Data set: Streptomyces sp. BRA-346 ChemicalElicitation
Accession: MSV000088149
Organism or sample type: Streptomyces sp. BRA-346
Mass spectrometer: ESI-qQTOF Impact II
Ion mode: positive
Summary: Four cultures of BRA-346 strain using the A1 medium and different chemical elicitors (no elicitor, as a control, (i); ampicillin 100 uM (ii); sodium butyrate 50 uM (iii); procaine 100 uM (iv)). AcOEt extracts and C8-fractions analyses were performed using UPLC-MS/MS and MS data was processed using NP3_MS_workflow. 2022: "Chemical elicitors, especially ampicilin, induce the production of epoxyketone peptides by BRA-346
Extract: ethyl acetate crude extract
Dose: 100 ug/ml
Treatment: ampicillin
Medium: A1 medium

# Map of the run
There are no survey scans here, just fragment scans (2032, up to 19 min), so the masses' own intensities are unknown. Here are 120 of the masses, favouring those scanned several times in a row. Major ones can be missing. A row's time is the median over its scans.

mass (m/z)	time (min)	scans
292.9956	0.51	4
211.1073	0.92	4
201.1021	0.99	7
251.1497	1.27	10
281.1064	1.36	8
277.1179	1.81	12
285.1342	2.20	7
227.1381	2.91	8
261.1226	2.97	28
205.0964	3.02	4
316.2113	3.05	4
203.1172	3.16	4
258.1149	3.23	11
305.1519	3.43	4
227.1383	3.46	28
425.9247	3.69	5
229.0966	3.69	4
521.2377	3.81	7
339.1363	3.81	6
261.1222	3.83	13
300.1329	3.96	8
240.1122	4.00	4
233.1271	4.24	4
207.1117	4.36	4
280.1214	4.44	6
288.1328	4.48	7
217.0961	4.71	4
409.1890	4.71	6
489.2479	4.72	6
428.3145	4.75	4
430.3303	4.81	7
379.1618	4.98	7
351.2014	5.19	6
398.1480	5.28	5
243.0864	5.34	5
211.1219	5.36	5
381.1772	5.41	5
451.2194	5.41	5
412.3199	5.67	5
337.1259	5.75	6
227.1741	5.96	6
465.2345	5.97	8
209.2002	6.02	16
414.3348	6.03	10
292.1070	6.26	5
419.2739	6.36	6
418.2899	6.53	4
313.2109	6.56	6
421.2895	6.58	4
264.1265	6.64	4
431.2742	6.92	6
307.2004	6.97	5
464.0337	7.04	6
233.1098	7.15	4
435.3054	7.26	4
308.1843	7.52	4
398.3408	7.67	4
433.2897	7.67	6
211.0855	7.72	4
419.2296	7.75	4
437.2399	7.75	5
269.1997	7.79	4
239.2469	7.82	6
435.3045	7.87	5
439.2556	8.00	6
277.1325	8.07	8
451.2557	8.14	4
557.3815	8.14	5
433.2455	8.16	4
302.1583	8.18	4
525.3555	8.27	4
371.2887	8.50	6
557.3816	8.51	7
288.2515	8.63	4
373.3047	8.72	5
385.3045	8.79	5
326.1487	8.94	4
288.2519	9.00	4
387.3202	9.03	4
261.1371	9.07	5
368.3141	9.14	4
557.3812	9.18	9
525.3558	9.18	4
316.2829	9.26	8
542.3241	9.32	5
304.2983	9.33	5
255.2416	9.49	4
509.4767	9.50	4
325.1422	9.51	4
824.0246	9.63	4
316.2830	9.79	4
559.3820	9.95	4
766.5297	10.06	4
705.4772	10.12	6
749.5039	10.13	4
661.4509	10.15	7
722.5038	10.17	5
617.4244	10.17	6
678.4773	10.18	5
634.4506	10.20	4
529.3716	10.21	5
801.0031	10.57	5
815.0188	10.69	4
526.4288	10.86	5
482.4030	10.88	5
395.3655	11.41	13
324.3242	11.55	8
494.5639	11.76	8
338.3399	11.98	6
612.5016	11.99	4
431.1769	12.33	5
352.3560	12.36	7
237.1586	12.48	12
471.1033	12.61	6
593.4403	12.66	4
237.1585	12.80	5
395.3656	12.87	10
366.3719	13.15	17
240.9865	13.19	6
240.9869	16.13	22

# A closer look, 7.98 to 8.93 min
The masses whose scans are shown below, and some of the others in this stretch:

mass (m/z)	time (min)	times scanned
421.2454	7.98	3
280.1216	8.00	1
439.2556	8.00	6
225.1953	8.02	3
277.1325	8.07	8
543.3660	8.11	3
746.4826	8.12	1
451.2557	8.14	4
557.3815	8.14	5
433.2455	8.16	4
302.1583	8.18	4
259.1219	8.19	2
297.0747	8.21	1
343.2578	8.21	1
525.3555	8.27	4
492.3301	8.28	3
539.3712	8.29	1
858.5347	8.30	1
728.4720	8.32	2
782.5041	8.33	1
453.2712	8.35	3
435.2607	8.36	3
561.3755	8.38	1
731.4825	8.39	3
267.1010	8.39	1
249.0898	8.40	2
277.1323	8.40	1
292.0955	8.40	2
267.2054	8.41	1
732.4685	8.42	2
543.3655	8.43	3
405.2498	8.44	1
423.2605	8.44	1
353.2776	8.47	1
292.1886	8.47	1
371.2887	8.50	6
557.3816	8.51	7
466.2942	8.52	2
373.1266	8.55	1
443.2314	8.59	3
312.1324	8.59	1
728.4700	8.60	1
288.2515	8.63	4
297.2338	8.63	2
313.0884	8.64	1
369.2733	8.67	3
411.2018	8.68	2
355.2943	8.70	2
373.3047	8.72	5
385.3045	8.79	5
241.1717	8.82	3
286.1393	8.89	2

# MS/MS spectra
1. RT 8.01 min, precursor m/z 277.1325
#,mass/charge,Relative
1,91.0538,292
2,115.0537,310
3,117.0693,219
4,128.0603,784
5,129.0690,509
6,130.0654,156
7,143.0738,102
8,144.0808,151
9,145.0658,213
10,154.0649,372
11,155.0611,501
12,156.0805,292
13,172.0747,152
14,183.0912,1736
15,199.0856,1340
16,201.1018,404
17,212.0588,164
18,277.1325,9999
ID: Composition C18H17N2O+; not identified further.
Peak formulas, by exact mass:
m/z 277.1325 precursor
m/z 201.1018 C12H13N2O+ (C6H4 lost)
m/z 199.0856 C12H11N2O+ (C6H6 lost)
m/z 183.0912 C12H11N2+ (C6H6O lost)
m/z 172.0747 C11H10NO+ (C7H7N lost)
m/z 156.0805 C11H10N+ (C7H7NO lost)
m/z 154.0649 C11H8N+ (C7H9NO lost)
m/z 144.0808 C10H10N+ (C8H7NO lost)
m/z 129.0690 C10H9+ (C8H8N2O lost)
m/z 117.0693 C9H9+ (C9H8N2O lost)
m/z 115.0537 C9H7+ (C9H10N2O lost)
m/z 91.0538 C7H7+ (C11H10N2O lost)

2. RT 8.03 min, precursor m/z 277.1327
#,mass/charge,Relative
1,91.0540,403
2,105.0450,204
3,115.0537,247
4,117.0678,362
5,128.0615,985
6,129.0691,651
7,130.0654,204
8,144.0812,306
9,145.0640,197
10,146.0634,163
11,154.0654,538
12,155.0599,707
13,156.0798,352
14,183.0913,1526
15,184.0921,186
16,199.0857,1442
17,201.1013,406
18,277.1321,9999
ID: Composition C18H17N2O+; not identified further.
Peak formulas, by exact mass:
m/z 277.1321 precursor
m/z 201.1013 C12H13N2O+ (C6H4 lost)
m/z 199.0857 C12H11N2O+ (C6H6 lost)
m/z 183.0913 C12H11N2+ (C6H6O lost)
m/z 156.0798 C11H10N+ (C7H7NO lost)
m/z 155.0599 C10H7N2+ (C8H10O lost)
m/z 145.0640 C10H9O+ (C8H8N2 lost)
m/z 129.0691 C10H9+ (C8H8N2O lost)
m/z 128.0615 C10H8+•
m/z 115.0537 C9H7+ (C9H10N2O lost)
m/z 105.0450 C6H5N2+ (C12H12O lost)
m/z 91.0540 C7H7+ (C11H10N2O lost)

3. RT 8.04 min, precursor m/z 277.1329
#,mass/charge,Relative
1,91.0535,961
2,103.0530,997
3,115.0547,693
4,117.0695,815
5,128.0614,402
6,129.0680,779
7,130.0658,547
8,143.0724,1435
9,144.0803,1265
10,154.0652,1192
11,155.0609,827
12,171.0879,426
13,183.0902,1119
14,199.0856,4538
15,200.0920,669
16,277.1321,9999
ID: Composition C18H17N2O+; not identified further. Class: Diazines.
Peak formulas, by exact mass:
m/z 277.1321 precursor
m/z 199.0856 C12H11N2O+ (C6H6 lost)
m/z 183.0902 C12H11N2+ (C6H6O lost)
m/z 154.0652 C11H8N+ (C7H9NO lost)
m/z 144.0803 C10H10N+ (C8H7NO lost)
m/z 143.0724 C10H9N+•
m/z 117.0695 C9H9+ (C9H8N2O lost)
m/z 103.0530 C8H7+ (C10H10N2O lost)
m/z 91.0535 C7H7+ (C11H10N2O lost)

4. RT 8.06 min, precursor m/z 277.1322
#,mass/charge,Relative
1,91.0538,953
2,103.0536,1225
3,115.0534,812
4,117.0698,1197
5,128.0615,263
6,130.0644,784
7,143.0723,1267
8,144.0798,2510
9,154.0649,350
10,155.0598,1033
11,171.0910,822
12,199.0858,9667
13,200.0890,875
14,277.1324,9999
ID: Composition C18H17N2O+; not identified further. Class: Diazines.
Peak formulas, by exact mass:
m/z 277.1324 precursor
m/z 199.0858 C12H11N2O+ (C6H6 lost)
m/z 171.0910 C11H11N2+ (C7H6O lost)
m/z 155.0598 C10H7N2+ (C8H10O lost)
m/z 144.0798 C10H10N+ (C8H7NO lost)
m/z 143.0723 C10H9N+•
m/z 130.0644 C9H8N+ (C9H9NO lost)
m/z 117.0698 C9H9+ (C9H8N2O lost)
m/z 115.0534 C9H7+ (C9H10N2O lost)
m/z 103.0536 C8H7+ (C10H10N2O lost)
m/z 91.0538 C7H7+ (C11H10N2O lost)

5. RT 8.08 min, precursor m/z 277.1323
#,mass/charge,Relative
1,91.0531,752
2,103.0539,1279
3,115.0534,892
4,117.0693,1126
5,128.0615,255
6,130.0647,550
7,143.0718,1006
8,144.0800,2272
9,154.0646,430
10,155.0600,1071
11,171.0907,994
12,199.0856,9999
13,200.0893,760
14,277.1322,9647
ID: Composition C18H17N2O+; not identified further. Class: Diazines.
Peak formulas, by exact mass:
m/z 277.1322 precursor
m/z 199.0856 C12H11N2O+ (C6H6 lost)
m/z 171.0907 C11H11N2+ (C7H6O lost)
m/z 155.0600 C10H7N2+ (C8H10O lost)
m/z 154.0646 C11H8N+ (C7H9NO lost)
m/z 144.0800 C10H10N+ (C8H7NO lost)
m/z 143.0718 C10H9N+•
m/z 130.0647 C9H8N+ (C9H9NO lost)
m/z 117.0693 C9H9+ (C9H8N2O lost)
m/z 115.0534 C9H7+ (C9H10N2O lost)
m/z 103.0539 C8H7+ (C10H10N2O lost)
m/z 91.0531 C7H7+ (C11H10N2O lost)

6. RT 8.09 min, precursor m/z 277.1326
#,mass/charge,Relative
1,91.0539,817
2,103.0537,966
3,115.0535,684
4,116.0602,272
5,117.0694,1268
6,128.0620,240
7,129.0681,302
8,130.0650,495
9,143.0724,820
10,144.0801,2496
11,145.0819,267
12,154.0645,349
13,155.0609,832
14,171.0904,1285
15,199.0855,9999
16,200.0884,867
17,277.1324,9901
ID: Composition C18H17N2O+; not identified further. Class: Diazines.
Peak formulas, by exact mass:
m/z 277.1324 precursor
m/z 199.0855 C12H11N2O+ (C6H6 lost)
m/z 171.0904 C11H11N2+ (C7H6O lost)
m/z 144.0801 C10H10N+ (C8H7NO lost)
m/z 130.0650 C9H8N+ (C9H9NO lost)
m/z 117.0694 C9H9+ (C9H8N2O lost)
m/z 115.0535 C9H7+ (C9H10N2O lost)
m/z 103.0537 C8H7+ (C10H10N2O lost)
m/z 91.0539 C7H7+ (C11H10N2O lost)

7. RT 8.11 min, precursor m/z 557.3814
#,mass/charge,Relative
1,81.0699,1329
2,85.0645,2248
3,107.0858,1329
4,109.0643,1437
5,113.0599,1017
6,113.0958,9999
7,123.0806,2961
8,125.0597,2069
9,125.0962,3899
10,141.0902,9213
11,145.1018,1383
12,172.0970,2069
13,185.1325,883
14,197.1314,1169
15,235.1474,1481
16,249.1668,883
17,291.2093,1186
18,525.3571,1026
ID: Composition C34H53O6+; not identified further.
Peak formulas, by exact mass:
m/z 525.3571 C33H49O5+ (CH4O lost)
m/z 291.2093 C22H27+
m/z 235.1474 C18H19+
m/z 197.1314 C15H17+
m/z 185.1325 C14H17+
m/z 141.0902 C8H13O2+
m/z 125.0962 C8H13O+
m/z 125.0597 C7H9O2+
m/z 123.0806 C8H11O+
m/z 113.0958 C7H13O+
m/z 113.0599 C6H9O2+
m/z 109.0643 C7H9O+
m/z 107.0858 C8H11+
m/z 85.0645 C5H9O+
m/z 81.0699 C6H9+

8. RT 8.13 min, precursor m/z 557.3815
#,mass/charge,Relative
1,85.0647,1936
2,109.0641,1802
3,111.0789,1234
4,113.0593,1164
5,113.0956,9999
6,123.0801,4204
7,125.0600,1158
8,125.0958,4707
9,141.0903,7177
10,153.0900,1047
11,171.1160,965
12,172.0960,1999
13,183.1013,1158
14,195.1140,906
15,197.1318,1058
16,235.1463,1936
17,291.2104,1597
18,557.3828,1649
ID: Composition C34H53O6+; not identified further.
Peak formulas, by exact mass:
m/z 557.3828 precursor
m/z 291.2104 C22H27+
m/z 235.1463 C18H19+
m/z 197.1318 C15H17+
m/z 183.1013 C10H15O3+
m/z 171.1160 C13H15+
m/z 153.0900 C9H13O2+
m/z 141.0903 C8H13O2+
m/z 125.0958 C8H13O+
m/z 125.0600 C7H9O2+
m/z 123.0801 C8H11O+
m/z 113.0956 C7H13O+
m/z 113.0593 C6H9O2+
m/z 109.0641 C7H9O+
m/z 85.0647 C5H9O+

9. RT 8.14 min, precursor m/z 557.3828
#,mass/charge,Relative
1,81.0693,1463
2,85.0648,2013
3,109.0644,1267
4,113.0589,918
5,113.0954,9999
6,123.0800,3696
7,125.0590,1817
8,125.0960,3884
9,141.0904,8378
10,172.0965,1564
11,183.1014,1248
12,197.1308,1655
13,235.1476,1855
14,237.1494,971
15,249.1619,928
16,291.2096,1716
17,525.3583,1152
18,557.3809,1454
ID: Composition C34H53O6+; not identified further.
Peak formulas, by exact mass:
m/z 557.3809 precursor
m/z 291.2096 C22H27+
m/z 249.1619 C19H21+
m/z 235.1476 C18H19+
m/z 197.1308 C15H17+
m/z 183.1014 C10H15O3+
m/z 141.0904 C8H13O2+
m/z 125.0960 C8H13O+
m/z 125.0590 C7H9O2+
m/z 123.0800 C8H11O+
m/z 113.0954 C7H13O+
m/z 113.0589 C6H9O2+
m/z 109.0644 C7H9O+
m/z 85.0648 C5H9O+
m/z 81.0693 C6H9+

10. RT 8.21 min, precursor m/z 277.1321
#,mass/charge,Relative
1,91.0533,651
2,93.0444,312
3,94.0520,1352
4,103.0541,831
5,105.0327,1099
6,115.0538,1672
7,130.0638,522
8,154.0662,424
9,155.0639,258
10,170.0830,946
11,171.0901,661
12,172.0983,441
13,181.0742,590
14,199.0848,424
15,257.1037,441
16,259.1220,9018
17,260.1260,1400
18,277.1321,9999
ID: Composition C18H17N2O+; not identified further.
Peak formulas, by exact mass:
m/z 277.1321 precursor
m/z 259.1220 C18H15N2+ (H2O lost)
m/z 199.0848 C12H11N2O+ (C6H6 lost)
m/z 181.0742 C12H9N2+ (C6H8O lost)
m/z 171.0901 C11H11N2+ (C7H6O lost)
m/z 170.0830 C11H10N2+•
m/z 130.0638 C9H8N+ (C9H9NO lost)
m/z 115.0538 C9H7+ (C9H10N2O lost)
m/z 105.0327 C7H5O+ (C11H12N2 lost)
m/z 103.0541 C8H7+ (C10H10N2O lost)
m/z 94.0520 C5H6N2+•
m/z 91.0533 C7H7+ (C11H10N2O lost)

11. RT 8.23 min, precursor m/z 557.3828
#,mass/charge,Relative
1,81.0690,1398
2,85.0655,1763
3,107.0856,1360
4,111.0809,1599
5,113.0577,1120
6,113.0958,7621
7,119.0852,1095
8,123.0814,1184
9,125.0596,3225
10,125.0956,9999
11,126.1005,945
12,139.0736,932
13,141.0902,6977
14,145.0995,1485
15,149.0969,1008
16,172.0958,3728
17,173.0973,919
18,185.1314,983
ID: Composition C34H53O6+; not identified further.
Peak formulas, by exact mass:
m/z 185.1314 C14H17+
m/z 145.0995 C11H13+
m/z 141.0902 C8H13O2+
m/z 125.0956 C8H13O+
m/z 125.0596 C7H9O2+
m/z 119.0852 C9H11+
m/z 113.0958 C7H13O+
m/z 107.0856 C8H11+
m/z 81.0690 C6H9+

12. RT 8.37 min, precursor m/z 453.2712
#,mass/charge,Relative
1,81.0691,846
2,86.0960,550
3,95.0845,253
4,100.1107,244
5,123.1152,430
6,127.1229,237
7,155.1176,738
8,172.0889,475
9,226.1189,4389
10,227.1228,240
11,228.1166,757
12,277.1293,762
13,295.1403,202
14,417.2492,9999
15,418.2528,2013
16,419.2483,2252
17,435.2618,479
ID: Neutral losses: 2 H2O to 417.2492. Fragments with one fitting formula: 155.1176 C8H15N2O+, 86.0960 C5H12N+, 81.0691 C6H9+. No confident formula. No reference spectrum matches.

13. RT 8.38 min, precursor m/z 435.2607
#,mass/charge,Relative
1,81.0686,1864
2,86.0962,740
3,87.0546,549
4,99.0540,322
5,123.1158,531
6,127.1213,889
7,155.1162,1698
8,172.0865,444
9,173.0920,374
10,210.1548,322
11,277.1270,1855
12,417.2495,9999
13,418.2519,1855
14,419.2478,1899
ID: Neutral losses: H2O to 417.2495. Fragments with one fitting formula: 123.1158 C9H15+, 87.0546 C3H7N2O+, 86.0962 C5H12N+. No confident formula. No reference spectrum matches.

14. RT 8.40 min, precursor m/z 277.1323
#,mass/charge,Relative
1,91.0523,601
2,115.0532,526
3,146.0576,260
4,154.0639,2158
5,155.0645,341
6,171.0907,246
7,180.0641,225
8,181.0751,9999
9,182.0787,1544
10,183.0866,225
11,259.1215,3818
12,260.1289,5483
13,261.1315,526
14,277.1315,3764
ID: Composition C18H17N2O+; not identified further.
Peak formulas, by exact mass:
m/z 277.1315 precursor
m/z 260.1289 C18H16N2+•
m/z 259.1215 C18H15N2+ (H2O lost)
m/z 181.0751 C12H9N2+ (C6H8O lost)
m/z 154.0639 C11H8N+ (C7H9NO lost)
m/z 115.0532 C9H7+ (C9H10N2O lost)

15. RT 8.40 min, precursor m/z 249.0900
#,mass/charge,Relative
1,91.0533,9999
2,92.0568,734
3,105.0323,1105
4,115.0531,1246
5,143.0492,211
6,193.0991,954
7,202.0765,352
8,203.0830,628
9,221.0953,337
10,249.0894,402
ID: Composition C17H13O2+; not identified further.
Ranked candidates:
5-benzylidene-4-phenylfuran-2-one, O=C1C=C(c2ccccc2)C(=Cc2ccccc2)O1 as [M+H]+: 0.10
5-phenyl-3-(phenylmethylene)furan-2(3H)-one, O=C1OC(c2ccccc2)=CC1=Cc1ccccc1 as [M+H]+: 0.09
5-benzylidene-3-phenylfuran-2-one, O=C1OC(=Cc2ccccc2)C=C1c1ccccc1 as [M+H]+: 0.05
microperfuranone, O=C1OC(O)C(Cc2ccccc2)=C1c1ccccc1 as [M+H-H2O]+: 0.03
other: 0.73
Peak formulas, by exact mass:
m/z 249.0894 precursor
m/z 115.0531 C9H7+ (C8H6O2 lost)
m/z 105.0323 C7H5O+ (C10H8O lost)
m/z 91.0533 C7H7+ (C10H6O2 lost)

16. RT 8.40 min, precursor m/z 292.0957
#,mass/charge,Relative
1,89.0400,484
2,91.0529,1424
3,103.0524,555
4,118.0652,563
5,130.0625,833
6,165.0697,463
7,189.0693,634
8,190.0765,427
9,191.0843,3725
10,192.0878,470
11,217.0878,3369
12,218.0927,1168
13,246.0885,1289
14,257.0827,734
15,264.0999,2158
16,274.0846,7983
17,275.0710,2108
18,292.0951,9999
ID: C18H14NO3+; most likely C18H13NO3 as [M+H]+. No structure assigned.
Peak formulas, by exact mass:
m/z 292.0951 precursor
m/z 274.0846 C18H12NO2+ (H2O lost)
m/z 264.0999 C17H14NO2+ (CO lost)
m/z 217.0878 C16H11N+•
m/z 191.0843 C15H11+ (C3H3NO3 lost)
m/z 189.0693 C15H9+ (C3H5NO3 lost)
m/z 165.0697 C13H9+ (C5H5NO3 lost)
m/z 118.0652 C8H8N+ (C10H6O3 lost)
m/z 91.0529 C7H7+

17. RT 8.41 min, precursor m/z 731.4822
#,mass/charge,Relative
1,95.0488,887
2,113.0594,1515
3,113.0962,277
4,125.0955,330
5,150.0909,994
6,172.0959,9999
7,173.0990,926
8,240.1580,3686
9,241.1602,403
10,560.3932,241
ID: Fragments with one fitting formula: 172.0959 C8H14NO3+, 150.0909 C9H12NO+, 113.0594 C6H9O2+, 95.0488 C6H7O+. No confident formula. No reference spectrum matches.

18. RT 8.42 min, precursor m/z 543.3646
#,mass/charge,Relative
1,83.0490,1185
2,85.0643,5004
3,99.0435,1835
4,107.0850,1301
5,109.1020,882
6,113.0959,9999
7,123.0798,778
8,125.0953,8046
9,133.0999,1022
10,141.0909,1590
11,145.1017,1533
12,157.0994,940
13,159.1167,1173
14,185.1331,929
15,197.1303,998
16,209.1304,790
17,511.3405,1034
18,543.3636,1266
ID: Composition C33H51O6+; not identified further.
Peak formulas, by exact mass:
m/z 543.3636 precursor
m/z 511.3405 C32H47O5+ (CH4O lost)
m/z 209.1304 C16H17+
m/z 159.1167 C12H15+
m/z 157.0994 C12H13+
m/z 141.0909 C8H13O2+
m/z 133.0999 C10H13+
m/z 125.0953 C8H13O+
m/z 123.0798 C8H11O+
m/z 113.0959 C7H13O+
m/z 107.0850 C8H11+
m/z 99.0435 C5H7O2+
m/z 85.0643 C5H9O+
m/z 83.0490 C5H7O+

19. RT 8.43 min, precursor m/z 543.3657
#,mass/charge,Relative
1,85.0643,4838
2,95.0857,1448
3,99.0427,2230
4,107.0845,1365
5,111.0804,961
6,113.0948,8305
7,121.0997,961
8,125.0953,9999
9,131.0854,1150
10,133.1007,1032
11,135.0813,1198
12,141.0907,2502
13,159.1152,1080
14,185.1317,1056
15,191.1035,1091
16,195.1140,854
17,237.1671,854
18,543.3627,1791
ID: Composition C33H51O6+; not identified further. A better scan would help confirm this.
Peak formulas, by exact mass:
m/z 543.3627 precursor
m/z 185.1317 C14H17+
m/z 159.1152 C12H15+
m/z 141.0907 C8H13O2+
m/z 133.1007 C10H13+
m/z 131.0854 C10H11+
m/z 125.0953 C8H13O+
m/z 121.0997 C9H13+
m/z 113.0948 C7H13O+
m/z 111.0804 C7H11O+
m/z 107.0845 C8H11+
m/z 99.0427 C5H7O2+
m/z 95.0857 C7H11+
m/z 85.0643 C5H9O+

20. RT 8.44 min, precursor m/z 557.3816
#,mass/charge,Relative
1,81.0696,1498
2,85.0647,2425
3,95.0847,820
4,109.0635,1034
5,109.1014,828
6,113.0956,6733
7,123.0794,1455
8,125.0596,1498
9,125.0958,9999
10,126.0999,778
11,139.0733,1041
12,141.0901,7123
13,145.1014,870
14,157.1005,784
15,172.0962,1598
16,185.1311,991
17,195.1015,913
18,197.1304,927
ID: Composition C34H53O6+; not identified further.
Peak formulas, by exact mass:
m/z 195.1015 C11H15O3+
m/z 185.1311 C14H17+
m/z 157.1005 C12H13+
m/z 145.1014 C11H13+
m/z 141.0901 C8H13O2+
m/z 125.0958 C8H13O+
m/z 125.0596 C7H9O2+
m/z 123.0794 C8H11O+
m/z 113.0956 C7H13O+
m/z 109.1014 C8H13+
m/z 109.0635 C7H9O+
m/z 95.0847 C7H11+
m/z 85.0647 C5H9O+
m/z 81.0696 C6H9+

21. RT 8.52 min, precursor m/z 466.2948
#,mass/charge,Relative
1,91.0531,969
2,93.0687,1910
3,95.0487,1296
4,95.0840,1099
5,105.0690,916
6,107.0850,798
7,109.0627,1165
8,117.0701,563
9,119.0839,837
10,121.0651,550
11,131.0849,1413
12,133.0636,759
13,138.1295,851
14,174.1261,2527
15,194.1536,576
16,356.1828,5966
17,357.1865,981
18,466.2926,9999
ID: Best ion formula, uncertain: C29H40NO4+.
Ranked candidates for C29H39NO4 [M+H]+:
Heronamide A, CCCC=CC=CCC1CC(O)C2C3C(C)=CC4C=CC(O)C(O)C4C(C)=CC=CC3C(=O)N12: 0.09
Nivelactam B, CCCC=CC=CCC1CC(O)C(O)C2C(C)=CC3C=CC4OC4C3C(C)=CC=CC2C(=O)N1: 0.05
other: 0.86
Peak formulas, by exact mass:
m/z 466.2926 precursor
m/z 356.1828 C21H26NO4+ (C8H14 lost)
m/z 194.1536 C12H20NO+
m/z 174.1261 C12H16N+
m/z 133.0636 C9H9O+
m/z 131.0849 C10H11+
m/z 121.0651 C8H9O+
m/z 117.0701 C9H9+
m/z 107.0850 C8H11+
m/z 105.0690 C8H9+
m/z 95.0487 C6H7O+
m/z 93.0687 C7H9+
m/z 91.0531 C7H7+

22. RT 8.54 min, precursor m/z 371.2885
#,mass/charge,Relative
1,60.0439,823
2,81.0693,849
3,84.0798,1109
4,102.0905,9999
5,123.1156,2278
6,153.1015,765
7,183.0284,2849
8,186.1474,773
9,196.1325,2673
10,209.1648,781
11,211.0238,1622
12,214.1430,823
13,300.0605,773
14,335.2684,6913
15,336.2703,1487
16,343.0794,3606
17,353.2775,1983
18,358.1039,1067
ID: C20H39N2O4+; most likely C20H38N2O4 as [M+H]+. No structure assigned.
Peak formulas, by exact mass:
m/z 353.2775 C20H37N2O3+ (H2O lost)
m/z 335.2684 C20H35N2O2+ (2 H2O lost)
m/z 214.1430 C11H20NO3+ (C9H19NO lost)
m/z 209.1648 C12H21N2O+ (C8H18O3 lost)
m/z 196.1325 C11H18NO2+ (C9H21NO2 lost)
m/z 186.1474 C10H20NO2+ (C10H19NO2 lost)
m/z 153.1015 C8H13N2O+
m/z 123.1156 C9H15+
m/z 102.0905 C5H12NO+
m/z 84.0798 C5H10N+
m/z 81.0693 C6H9+
m/z 60.0439 C2H6NO+

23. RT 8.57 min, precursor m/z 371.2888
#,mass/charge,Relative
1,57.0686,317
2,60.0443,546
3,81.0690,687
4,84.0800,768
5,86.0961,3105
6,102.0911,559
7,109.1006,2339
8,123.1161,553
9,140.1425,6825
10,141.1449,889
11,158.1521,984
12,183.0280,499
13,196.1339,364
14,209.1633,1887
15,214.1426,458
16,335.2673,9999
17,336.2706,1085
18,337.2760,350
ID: C20H39N2O4+; most likely C20H38N2O4 as [M+H]+. No structure assigned. Class: Carboxylic acids and derivatives.
Peak formulas, by exact mass:
m/z 335.2673 C20H35N2O2+ (2 H2O lost)
m/z 214.1426 C11H20NO3+ (C9H19NO lost)
m/z 209.1633 C12H21N2O+ (C8H18O3 lost)
m/z 140.1425 C9H18N+
m/z 123.1161 C9H15+
m/z 109.1006 C8H13+
m/z 102.0911 C5H12NO+
m/z 86.0961 C5H12N+
m/z 84.0800 C5H10N+
m/z 81.0690 C6H9+
m/z 60.0443 C2H6NO+

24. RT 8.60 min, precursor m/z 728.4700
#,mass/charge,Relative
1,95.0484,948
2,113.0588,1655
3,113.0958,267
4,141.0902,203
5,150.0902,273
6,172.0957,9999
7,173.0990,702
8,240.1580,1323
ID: Ranked ion formulas (unconfirmed): C42H66NO9+, score 0.69. If right, neutral C42H65NO9, [M+H]+. Assuming C42H66NO9+: peaks explained: 240.1580 C13H22NO3+, 172.0957 C8H14NO3+, 113.0588 C6H9O2+, 95.0484 C6H7O+. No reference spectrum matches.

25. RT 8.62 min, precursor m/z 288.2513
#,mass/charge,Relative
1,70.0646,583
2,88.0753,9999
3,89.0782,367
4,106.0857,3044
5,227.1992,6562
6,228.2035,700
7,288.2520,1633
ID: [M+H]+ of C16H33NO3; a weak lead is Lauryl diethanolamide, CCCCCCCCCCCC(=O)N(CCO)CCO or something close to it.
Peak formulas, by exact mass:
m/z 288.2520 precursor
m/z 227.1992 C14H27O2+ (C2H7NO lost)
m/z 106.0857 C4H12NO2+ (C12H22O lost)
m/z 88.0753 C4H10NO+
m/z 70.0646 C4H8N+

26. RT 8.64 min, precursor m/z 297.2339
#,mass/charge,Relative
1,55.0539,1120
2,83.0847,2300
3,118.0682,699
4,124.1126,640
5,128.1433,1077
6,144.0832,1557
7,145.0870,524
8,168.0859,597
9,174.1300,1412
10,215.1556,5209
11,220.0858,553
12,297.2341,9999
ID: Ranked ion formulas (unconfirmed): C17H33N2S+, score 0.79. If right, neutral C17H32N2S, [M+H]+. Assuming C17H33N2S+: fragments: 215.1556 C11H23N2S+, 174.1300 C9H20NS+, 144.0832 C7H14NS+, 128.1433 C8H18N+, 118.0682 C5H12NS+, 83.0847 C6H11+, 55.0539 C4H7+. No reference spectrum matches.

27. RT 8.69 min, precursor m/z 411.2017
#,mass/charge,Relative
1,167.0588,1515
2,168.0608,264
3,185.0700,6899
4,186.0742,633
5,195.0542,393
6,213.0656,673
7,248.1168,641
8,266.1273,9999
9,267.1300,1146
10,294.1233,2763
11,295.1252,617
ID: Likely CC(C)C(NC(=O)C(NC(=O)c1cc2c(cn1)[nH]c1ccccc12)C(C)C)C(=O)O or a close isomer (C22H26N4O4, [M+H]+). Class: Carboxylic acids and derivatives.
Peak formulas, by exact mass:
m/z 266.1273 C16H16N3O+ (C6H11NO3 lost)
m/z 248.1168 C16H14N3+ (C6H13NO4 lost)
m/z 213.0656 C12H9N2O2+ (C10H18N2O2 lost)
m/z 185.0700 C11H9N2O+
m/z 167.0588 C11H7N2+

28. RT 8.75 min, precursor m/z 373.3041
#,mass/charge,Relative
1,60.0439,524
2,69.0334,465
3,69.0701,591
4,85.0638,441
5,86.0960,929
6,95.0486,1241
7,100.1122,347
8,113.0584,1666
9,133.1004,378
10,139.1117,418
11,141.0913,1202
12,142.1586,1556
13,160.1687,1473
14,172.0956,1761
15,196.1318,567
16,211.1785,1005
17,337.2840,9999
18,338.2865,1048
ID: C20H41N2O4+; most likely C20H40N2O4 as [M+H]+. No structure assigned. A better scan would help confirm this.
Ranked candidates for C20H40N2O4 [M+H]+:
CC(C)CCCCC(=O)NC(CO)C(=O)NC(CC(C)C)C(O)C(C)C (in silico): 0.14
other: 0.86
Peak formulas, by exact mass:
m/z 337.2840 C20H37N2O2+ (2 H2O lost)
m/z 211.1785 C12H23N2O+ (C8H18O3 lost)
m/z 196.1318 C11H18NO2+
m/z 172.0956 C8H14NO3+
m/z 160.1687 C9H22NO+
m/z 142.1586 C9H20N+
m/z 141.0913 C8H13O2+
m/z 139.1117 C9H15O+
m/z 113.0584 C6H9O2+
m/z 95.0486 C6H7O+
m/z 86.0960 C5H12N+
m/z 85.0638 C5H9O+
m/z 69.0701 C5H9+
m/z 69.0334 C4H5O+
m/z 60.0439 C2H6NO+

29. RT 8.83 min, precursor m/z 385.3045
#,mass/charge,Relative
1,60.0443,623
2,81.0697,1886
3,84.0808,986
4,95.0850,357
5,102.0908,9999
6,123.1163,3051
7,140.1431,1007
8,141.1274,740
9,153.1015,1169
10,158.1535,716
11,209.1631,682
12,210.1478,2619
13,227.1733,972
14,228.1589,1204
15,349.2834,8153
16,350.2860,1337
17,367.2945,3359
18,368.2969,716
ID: C21H41N2O4+; most likely C21H40N2O4 as [M+H]+. No structure assigned. Class: Carboxylic acids and derivatives.
Peak formulas, by exact mass:
m/z 367.2945 C21H39N2O3+ (H2O lost)
m/z 349.2834 C21H37N2O2+ (2 H2O lost)
m/z 228.1589 C12H22NO3+ (C9H19NO lost)
m/z 227.1733 C12H23N2O2+ (C9H18O2 lost)
m/z 210.1478 C12H20NO2+ (C9H21NO2 lost)
m/z 209.1631 C12H21N2O+ (C9H20O3 lost)
m/z 158.1535 C9H20NO+
m/z 153.1015 C8H13N2O+
m/z 141.1274 C9H17O+
m/z 140.1431 C9H18N+
m/z 123.1163 C9H15+
m/z 102.0908 C5H12NO+
m/z 84.0808 C5H10N+
m/z 81.0697 C6H9+
m/z 60.0443 C2H6NO+

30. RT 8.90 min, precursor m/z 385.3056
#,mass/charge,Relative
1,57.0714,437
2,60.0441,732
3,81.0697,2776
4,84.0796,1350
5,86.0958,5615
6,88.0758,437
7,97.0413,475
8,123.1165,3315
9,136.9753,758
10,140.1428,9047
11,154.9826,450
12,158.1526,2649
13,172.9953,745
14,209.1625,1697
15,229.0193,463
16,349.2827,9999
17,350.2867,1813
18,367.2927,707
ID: C21H41N2O4+; most likely C21H40N2O4 as [M+H]+. No structure assigned. Class: Carboxylic acids and derivatives. A better scan would help confirm this.
Peak formulas, by exact mass:
m/z 367.2927 C21H39N2O3+ (H2O lost)
m/z 349.2827 C21H37N2O2+ (2 H2O lost)
m/z 158.1526 C9H20NO+
m/z 140.1428 C9H18N+
m/z 123.1165 C9H15+
m/z 88.0758 C4H10NO+
m/z 86.0958 C5H12N+
m/z 84.0796 C5H10N+
m/z 81.0697 C6H9+
m/z 60.0441 C2H6NO+

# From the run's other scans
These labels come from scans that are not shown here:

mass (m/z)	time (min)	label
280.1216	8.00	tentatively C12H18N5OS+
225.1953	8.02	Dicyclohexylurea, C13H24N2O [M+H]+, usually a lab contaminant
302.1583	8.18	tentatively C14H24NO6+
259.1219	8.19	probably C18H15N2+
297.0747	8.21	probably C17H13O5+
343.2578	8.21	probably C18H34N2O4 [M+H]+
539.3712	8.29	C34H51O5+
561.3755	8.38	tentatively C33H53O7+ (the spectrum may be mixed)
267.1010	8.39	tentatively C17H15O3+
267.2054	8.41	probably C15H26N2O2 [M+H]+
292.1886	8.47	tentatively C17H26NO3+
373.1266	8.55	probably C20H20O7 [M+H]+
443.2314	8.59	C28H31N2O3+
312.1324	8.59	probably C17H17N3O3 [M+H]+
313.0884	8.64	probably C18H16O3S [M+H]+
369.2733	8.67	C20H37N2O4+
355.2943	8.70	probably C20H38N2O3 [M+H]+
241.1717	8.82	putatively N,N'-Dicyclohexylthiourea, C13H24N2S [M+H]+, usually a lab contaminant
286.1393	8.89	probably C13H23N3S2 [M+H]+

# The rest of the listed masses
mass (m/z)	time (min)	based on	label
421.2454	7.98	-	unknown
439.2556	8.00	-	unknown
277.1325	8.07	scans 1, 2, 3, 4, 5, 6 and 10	C18H17N2O+
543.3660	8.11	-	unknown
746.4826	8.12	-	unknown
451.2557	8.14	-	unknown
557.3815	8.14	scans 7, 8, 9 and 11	C34H53O6+
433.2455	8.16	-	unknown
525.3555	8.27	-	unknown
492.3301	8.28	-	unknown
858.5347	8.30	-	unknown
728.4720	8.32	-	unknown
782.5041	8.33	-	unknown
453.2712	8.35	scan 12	unknown
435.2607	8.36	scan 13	unknown
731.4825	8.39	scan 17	unknown
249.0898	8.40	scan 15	C17H13O2+
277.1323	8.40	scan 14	C18H17N2O+
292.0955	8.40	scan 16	probably C18H13NO3 [M+H]+
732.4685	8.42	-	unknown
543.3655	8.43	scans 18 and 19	C33H51O6+
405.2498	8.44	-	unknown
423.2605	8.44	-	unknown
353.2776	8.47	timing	probably [M+H-H2O]+ of the molecule that gives 371.2887 (C20H38N2O4)
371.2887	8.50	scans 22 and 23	probably C20H38N2O4 [M+H]+
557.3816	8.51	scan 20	C34H53O6+
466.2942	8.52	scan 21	tentatively C29H40NO4+
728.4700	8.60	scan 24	unknown
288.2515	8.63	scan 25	tentatively Lauryl diethanolamide or an isomer, C16H33NO3 [M+H]+, usually a lab contaminant
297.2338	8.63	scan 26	unknown
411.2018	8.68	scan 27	likely CC(C)C(NC(=O)C(NC(=O)c1cc2c(cn1)[nH]c1ccccc12)C(C)C)C(=O)O or an isomer, C22H26N4O4 [M+H]+
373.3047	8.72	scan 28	probably C20H40N2O4 [M+H]+
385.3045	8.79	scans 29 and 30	probably C21H40N2O4 [M+H]+

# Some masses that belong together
- At 8.50 min, 2 masses probably come from one molecule, C20H38N2O4: 371.2887 [M+H]+ and 353.2776 [M+H-H2O]+.